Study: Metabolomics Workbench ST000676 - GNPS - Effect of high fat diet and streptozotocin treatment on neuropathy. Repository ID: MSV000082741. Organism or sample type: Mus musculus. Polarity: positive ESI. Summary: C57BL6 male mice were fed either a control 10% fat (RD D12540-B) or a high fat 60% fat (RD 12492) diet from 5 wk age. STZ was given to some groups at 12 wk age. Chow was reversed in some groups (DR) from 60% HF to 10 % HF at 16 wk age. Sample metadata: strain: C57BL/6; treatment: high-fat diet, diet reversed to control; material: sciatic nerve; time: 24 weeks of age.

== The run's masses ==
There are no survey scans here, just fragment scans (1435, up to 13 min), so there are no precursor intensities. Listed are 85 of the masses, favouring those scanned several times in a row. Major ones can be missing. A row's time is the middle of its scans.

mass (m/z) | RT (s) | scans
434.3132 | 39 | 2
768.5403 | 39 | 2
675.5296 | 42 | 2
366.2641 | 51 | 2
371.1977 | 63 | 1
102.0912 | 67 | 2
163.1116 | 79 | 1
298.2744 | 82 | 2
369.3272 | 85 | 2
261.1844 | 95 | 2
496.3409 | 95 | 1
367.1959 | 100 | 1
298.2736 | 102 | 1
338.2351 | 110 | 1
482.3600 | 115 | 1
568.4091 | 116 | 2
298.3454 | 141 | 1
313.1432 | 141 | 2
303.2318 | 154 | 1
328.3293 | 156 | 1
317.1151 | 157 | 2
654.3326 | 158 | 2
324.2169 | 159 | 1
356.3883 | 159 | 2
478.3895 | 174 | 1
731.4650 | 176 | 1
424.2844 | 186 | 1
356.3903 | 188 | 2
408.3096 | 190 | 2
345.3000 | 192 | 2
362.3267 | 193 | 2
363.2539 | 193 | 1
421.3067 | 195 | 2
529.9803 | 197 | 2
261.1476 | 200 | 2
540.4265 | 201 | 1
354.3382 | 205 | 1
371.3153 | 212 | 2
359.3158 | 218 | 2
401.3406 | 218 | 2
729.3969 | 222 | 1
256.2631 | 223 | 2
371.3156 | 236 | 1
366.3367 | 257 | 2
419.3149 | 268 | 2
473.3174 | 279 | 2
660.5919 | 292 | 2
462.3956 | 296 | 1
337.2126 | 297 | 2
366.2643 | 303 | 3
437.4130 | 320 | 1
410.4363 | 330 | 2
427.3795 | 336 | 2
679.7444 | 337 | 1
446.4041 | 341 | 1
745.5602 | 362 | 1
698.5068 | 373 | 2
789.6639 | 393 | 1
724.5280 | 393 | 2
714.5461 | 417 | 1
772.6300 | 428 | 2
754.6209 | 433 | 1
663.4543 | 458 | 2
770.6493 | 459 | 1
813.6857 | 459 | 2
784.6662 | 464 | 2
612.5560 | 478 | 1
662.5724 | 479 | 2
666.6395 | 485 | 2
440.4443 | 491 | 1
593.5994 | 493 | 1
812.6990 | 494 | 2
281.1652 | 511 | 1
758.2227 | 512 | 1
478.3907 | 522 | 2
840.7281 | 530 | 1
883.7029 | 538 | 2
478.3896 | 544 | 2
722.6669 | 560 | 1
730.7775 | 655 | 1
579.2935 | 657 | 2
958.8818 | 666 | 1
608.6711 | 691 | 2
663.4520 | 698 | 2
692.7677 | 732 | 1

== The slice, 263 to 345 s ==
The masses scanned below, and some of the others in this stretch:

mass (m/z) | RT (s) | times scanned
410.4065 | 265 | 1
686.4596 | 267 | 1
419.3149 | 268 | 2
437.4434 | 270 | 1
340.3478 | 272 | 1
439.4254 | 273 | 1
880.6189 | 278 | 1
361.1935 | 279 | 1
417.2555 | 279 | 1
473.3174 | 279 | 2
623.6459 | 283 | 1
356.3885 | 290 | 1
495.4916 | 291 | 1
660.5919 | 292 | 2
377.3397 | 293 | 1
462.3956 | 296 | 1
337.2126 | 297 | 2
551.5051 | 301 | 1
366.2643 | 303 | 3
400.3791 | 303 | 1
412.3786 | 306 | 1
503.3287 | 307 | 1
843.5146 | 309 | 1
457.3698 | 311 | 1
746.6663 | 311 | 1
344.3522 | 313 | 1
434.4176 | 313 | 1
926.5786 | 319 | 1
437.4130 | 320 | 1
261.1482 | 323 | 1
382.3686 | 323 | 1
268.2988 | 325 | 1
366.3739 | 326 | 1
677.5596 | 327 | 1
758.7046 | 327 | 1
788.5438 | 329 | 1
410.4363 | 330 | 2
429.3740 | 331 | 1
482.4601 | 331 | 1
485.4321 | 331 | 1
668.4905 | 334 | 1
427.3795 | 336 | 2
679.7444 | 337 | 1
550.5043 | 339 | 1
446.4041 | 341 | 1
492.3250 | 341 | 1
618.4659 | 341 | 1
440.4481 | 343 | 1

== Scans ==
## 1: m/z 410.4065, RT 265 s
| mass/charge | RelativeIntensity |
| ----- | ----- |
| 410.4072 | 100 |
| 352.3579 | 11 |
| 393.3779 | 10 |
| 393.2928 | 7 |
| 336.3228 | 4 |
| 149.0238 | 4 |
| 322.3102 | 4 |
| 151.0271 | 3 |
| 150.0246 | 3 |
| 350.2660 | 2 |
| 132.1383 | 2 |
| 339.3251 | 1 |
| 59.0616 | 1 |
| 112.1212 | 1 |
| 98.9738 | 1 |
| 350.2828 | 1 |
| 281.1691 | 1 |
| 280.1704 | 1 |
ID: Neutral losses: NH3 to 393.3779. Fragments with one fitting formula: 132.1383 C7H18NO+. Formula: undetermined. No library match.

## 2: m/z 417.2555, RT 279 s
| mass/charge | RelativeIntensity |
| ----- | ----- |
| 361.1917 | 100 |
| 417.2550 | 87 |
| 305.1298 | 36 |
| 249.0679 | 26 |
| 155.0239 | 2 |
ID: Likely formula C25H37O3P ([M+H]+, ion C25H38O3P+). Confidence 0.90. Class: Benzene and substituted derivatives.
Chance of each structure for C25H37O3P [M+H]+:
- CC(C)(C)c1ccc(OP(C)(=O)Oc2ccc(C(C)(C)C)cc2C(C)(C)C)cc1 (in silico) (8%)
- Cc1ccc(OP(O)Oc2ccc(C(C)(C)C)cc2C(C)(C)C)c(C(C)(C)C)c1 (5%)
- Cc1cc(C(C)(C)C)ccc1OP(O)Oc1ccc(C(C)(C)C)cc1C(C)(C)C (4%)
- none of these (83%)
Peak formulas, by exact mass:
- 249.0679 = C13H14O3P+
- 305.1298 = C17H22O3P+
- 361.1917 = C21H30O3P+
- 417.2550 = C25H38O3P+ (precursor)

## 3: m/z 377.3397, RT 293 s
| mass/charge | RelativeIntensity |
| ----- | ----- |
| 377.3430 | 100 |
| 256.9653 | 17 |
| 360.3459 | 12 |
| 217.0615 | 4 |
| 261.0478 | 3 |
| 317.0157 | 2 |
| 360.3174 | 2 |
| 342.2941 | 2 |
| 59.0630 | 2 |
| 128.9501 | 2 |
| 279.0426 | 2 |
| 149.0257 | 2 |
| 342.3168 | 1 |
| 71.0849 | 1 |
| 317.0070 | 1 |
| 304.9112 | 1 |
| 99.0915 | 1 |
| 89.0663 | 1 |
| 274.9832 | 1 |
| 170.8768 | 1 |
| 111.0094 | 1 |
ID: Fragments with one fitting formula: 99.0915 C5H11N2+, 71.0849 C5H11+. Formula: undetermined. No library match.

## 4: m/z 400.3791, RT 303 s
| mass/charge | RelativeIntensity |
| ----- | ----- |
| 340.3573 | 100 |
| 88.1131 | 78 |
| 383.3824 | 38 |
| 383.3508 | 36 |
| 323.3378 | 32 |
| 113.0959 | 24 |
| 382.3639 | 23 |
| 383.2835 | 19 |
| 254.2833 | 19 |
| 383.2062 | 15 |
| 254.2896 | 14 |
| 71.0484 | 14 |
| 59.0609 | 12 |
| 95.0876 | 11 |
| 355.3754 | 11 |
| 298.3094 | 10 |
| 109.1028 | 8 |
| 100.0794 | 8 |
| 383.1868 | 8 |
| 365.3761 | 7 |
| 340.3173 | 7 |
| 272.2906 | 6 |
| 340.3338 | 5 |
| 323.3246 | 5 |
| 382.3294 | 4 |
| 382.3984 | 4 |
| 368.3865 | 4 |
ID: Neutral losses: NH3 to 383.3508, C2H4O2 to 340.3573. Fragments with one fitting formula: 59.0609 C2H7N2+. Formula: undetermined. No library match.

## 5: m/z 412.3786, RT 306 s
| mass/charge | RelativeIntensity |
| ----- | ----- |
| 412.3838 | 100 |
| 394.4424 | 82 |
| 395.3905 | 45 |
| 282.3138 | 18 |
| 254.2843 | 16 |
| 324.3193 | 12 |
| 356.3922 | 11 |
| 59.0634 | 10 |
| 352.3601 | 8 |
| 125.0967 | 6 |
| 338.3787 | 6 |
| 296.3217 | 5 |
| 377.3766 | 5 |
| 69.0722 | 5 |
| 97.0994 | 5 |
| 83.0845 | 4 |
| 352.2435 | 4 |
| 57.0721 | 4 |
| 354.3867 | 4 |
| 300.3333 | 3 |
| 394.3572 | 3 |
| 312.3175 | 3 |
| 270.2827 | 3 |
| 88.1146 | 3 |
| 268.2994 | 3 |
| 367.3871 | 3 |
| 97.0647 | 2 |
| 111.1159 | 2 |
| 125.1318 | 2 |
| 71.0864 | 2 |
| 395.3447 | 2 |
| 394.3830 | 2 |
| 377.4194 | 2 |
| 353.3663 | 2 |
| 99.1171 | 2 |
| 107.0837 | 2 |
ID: Fragments with one fitting formula: 125.0967 C8H13O+, 83.0845 C6H11+. Formula: undetermined. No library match.

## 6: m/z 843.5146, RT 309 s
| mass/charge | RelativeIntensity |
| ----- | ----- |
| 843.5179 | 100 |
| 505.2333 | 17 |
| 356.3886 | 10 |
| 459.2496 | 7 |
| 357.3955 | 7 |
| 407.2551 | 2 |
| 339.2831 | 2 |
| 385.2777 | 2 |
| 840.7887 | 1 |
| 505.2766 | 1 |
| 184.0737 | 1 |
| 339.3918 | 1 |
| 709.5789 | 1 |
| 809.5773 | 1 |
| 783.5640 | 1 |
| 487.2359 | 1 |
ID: Best ion formula, uncertain: C46H77NaO10P+.

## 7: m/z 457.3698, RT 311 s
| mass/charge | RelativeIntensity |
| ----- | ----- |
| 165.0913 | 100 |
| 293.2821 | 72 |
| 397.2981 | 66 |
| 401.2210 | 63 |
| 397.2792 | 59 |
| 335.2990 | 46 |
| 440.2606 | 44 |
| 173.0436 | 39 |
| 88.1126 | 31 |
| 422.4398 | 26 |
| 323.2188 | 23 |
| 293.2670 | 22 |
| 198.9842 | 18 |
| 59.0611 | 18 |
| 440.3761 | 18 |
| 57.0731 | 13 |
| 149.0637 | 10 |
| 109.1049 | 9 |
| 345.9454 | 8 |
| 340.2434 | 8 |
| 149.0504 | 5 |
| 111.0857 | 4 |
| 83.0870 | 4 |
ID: Fragments with one fitting formula: 88.1126 C5H14N+, 59.0611 C2H7N2+. Formula: undetermined. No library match.

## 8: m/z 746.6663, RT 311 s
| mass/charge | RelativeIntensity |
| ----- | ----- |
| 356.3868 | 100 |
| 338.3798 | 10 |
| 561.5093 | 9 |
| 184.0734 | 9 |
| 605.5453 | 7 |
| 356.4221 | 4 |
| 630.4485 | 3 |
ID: Candidate ion formulas, none certain: C47H88NO5+, score 0.52. The first would be C47H84O5 as [M+NH4]+. Assuming C47H88NO5+: assigned ions: 605.5453 C39H73O4+, 356.3868 C23H50NO+, 338.3798 C23H48N+. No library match.

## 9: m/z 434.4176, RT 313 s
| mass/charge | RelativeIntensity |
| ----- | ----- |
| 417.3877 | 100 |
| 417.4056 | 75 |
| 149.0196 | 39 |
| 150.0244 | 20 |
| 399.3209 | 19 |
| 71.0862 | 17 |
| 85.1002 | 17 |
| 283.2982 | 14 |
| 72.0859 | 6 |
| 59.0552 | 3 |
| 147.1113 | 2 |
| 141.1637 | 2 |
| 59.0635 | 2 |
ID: Neutral losses: NH3 to 417.3877. Fragments with one fitting formula: 85.1002 C6H13+, 71.0862 C5H11+. Formula: undetermined. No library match.

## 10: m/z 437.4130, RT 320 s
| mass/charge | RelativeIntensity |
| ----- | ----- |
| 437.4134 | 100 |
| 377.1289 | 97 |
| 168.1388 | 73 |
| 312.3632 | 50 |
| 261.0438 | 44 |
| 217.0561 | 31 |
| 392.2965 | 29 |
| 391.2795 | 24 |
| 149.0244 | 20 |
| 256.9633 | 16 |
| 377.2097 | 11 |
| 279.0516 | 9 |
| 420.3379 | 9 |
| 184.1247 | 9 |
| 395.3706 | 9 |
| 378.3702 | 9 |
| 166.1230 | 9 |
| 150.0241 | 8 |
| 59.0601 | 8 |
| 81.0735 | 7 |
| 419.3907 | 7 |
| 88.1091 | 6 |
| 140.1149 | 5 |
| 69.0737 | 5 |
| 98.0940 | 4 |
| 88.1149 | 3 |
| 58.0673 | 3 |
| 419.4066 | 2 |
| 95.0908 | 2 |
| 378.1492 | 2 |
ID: Fragments with one fitting formula: 168.1388 C10H18NO+, 166.1230 C10H16NO+, 59.0601 C2H7N2+. Formula: undetermined. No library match.

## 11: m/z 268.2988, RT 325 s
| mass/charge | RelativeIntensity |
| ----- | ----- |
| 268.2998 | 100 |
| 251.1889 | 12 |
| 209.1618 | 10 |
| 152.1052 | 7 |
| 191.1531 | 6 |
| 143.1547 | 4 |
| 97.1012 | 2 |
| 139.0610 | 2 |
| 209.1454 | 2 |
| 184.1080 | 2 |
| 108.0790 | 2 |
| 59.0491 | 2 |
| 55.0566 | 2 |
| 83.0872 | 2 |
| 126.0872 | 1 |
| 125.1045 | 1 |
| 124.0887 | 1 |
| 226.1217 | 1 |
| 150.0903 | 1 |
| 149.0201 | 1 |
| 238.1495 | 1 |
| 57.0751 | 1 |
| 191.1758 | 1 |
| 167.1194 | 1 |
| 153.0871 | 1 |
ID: Fragments with one fitting formula: 97.1012 C7H13+, 59.0491 C3H7O+. Formula: undetermined. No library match.

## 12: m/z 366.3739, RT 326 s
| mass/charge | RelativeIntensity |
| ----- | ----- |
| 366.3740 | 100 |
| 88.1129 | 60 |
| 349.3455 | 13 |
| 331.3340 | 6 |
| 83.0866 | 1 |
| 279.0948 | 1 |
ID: The ion is C24H48NO+. Confidence 1.00.
Peak formulas, by exact mass:
- 88.1129 = C5H14N+
- 331.3340 = C24H43+
- 349.3455 = C24H45O+
- 366.3740 = C24H48NO+ (precursor)

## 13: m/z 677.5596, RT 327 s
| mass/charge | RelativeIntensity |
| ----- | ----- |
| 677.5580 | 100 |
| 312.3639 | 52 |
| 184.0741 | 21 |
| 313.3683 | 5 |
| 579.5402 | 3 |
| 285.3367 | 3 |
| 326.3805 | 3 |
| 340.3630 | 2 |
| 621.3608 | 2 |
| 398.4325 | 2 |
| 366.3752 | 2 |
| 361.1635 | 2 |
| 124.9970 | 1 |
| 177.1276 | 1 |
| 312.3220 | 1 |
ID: Probably SM 32:0;O2, C37H77N2O6P, as [M+H]+. Confidence 0.84.
Peak formulas, by exact mass:
- 184.0741 = C5H15NO4P+
- 312.3639 = C21H46N+
- 677.5580 = C37H78N2O6P+ (precursor)

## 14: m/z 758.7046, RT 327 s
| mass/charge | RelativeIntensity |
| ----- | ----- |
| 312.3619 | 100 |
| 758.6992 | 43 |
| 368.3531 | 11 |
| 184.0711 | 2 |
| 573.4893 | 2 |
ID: Precursor ion composition C49H92NO4+; no structure assigned.
Peak formulas, by exact mass:
- 312.3619 = C21H46N+
- 368.3531 = C23H46NO2+
- 758.6992 = C49H92NO4+ (precursor)

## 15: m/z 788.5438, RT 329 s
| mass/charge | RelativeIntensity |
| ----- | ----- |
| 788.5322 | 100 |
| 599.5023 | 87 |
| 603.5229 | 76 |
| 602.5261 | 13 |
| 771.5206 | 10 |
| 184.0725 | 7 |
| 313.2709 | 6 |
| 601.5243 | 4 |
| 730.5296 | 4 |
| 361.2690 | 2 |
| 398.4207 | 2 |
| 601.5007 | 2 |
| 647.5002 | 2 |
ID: PG 36:4, C42H75O10P, [M+NH4]+; phosphatidylglycerol (or its isomer BMP) by its class-specific fragments.
Peak formulas, by exact mass:
- 599.5023 = C39H67O4+
- 602.5261 = C35H73NO4P+
- 771.5206 = C42H76O10P+

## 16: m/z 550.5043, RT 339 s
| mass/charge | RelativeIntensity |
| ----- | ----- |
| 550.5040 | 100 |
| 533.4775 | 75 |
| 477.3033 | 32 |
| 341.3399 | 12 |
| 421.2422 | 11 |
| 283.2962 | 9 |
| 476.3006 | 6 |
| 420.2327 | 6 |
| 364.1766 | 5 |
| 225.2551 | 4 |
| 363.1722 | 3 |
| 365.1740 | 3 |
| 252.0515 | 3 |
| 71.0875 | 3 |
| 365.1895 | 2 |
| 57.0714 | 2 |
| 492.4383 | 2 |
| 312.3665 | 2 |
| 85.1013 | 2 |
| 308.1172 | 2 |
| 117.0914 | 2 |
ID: Likely formula C31H64O6 ([M+NH4]+, ion C31H68NO6+). Confidence 0.91. Class: Organooxygen compounds.
Chance of each structure for C31H64O6 [M+NH4]+:
- CCCCCCCCCCCCCCCCOCC(C)OCC(C)OCC(C)OCC(C)OCC(C)O (in silico) (18%)
- CCCCCCCCCCCCCCCCOC(C)COC(C)COC(C)COC(C)COC(C)CO (in silico) (5%)
- none of these (77%)
Peak formulas, by exact mass:
- 533.4775 = C31H65O6+
- 550.5040 = C31H68NO6+ (precursor)

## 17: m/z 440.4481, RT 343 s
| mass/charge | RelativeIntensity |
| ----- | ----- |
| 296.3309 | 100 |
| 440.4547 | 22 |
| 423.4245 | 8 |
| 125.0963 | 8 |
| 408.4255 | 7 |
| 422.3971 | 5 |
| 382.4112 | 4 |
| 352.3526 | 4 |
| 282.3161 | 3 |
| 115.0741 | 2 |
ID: Best ion formula, uncertain: C28H58NO2+. Confidence 0.74.
Peak formulas, by exact mass:
- 125.0963 = C8H13O+
- 296.3309 = C20H42N+

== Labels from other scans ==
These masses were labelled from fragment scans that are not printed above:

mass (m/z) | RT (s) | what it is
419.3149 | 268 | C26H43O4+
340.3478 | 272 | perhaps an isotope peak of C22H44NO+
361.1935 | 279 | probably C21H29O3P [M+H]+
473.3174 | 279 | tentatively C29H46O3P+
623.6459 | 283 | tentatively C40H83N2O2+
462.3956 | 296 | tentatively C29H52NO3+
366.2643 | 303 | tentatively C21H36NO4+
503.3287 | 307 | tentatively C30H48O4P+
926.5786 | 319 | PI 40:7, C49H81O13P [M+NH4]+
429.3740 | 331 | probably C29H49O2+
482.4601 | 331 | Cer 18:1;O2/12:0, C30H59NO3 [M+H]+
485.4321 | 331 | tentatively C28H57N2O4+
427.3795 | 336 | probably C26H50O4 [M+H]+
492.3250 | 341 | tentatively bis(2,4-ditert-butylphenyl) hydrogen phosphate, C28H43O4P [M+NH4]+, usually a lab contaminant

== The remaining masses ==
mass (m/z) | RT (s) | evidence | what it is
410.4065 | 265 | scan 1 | not assigned
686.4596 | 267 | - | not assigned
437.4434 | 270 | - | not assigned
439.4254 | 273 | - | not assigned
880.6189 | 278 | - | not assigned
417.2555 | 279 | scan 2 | probably C25H37O3P [M+H]+
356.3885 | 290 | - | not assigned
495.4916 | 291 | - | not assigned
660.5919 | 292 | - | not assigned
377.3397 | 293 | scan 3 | not assigned
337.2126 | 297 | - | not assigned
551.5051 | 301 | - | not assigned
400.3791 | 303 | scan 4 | not assigned
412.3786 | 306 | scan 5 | not assigned
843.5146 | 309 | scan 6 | tentatively C46H77NaO10P+
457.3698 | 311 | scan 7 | not assigned
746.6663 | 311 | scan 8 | not assigned
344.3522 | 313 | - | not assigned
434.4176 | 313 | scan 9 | not assigned
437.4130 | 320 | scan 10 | not assigned
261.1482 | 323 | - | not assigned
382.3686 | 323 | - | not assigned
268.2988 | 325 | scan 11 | not assigned
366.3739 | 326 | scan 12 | C24H48NO+
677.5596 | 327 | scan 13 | likely SM 32:0;O2, C37H77N2O6P [M+H]+
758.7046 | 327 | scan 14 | C49H92NO4+
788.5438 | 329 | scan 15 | PG 36:4 or its isomer BMP, C42H75O10P [M+NH4]+
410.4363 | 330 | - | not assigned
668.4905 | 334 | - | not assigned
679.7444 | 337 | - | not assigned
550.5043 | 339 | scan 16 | probably C31H64O6 [M+NH4]+
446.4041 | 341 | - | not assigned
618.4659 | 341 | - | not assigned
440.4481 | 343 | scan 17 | tentatively C28H58NO2+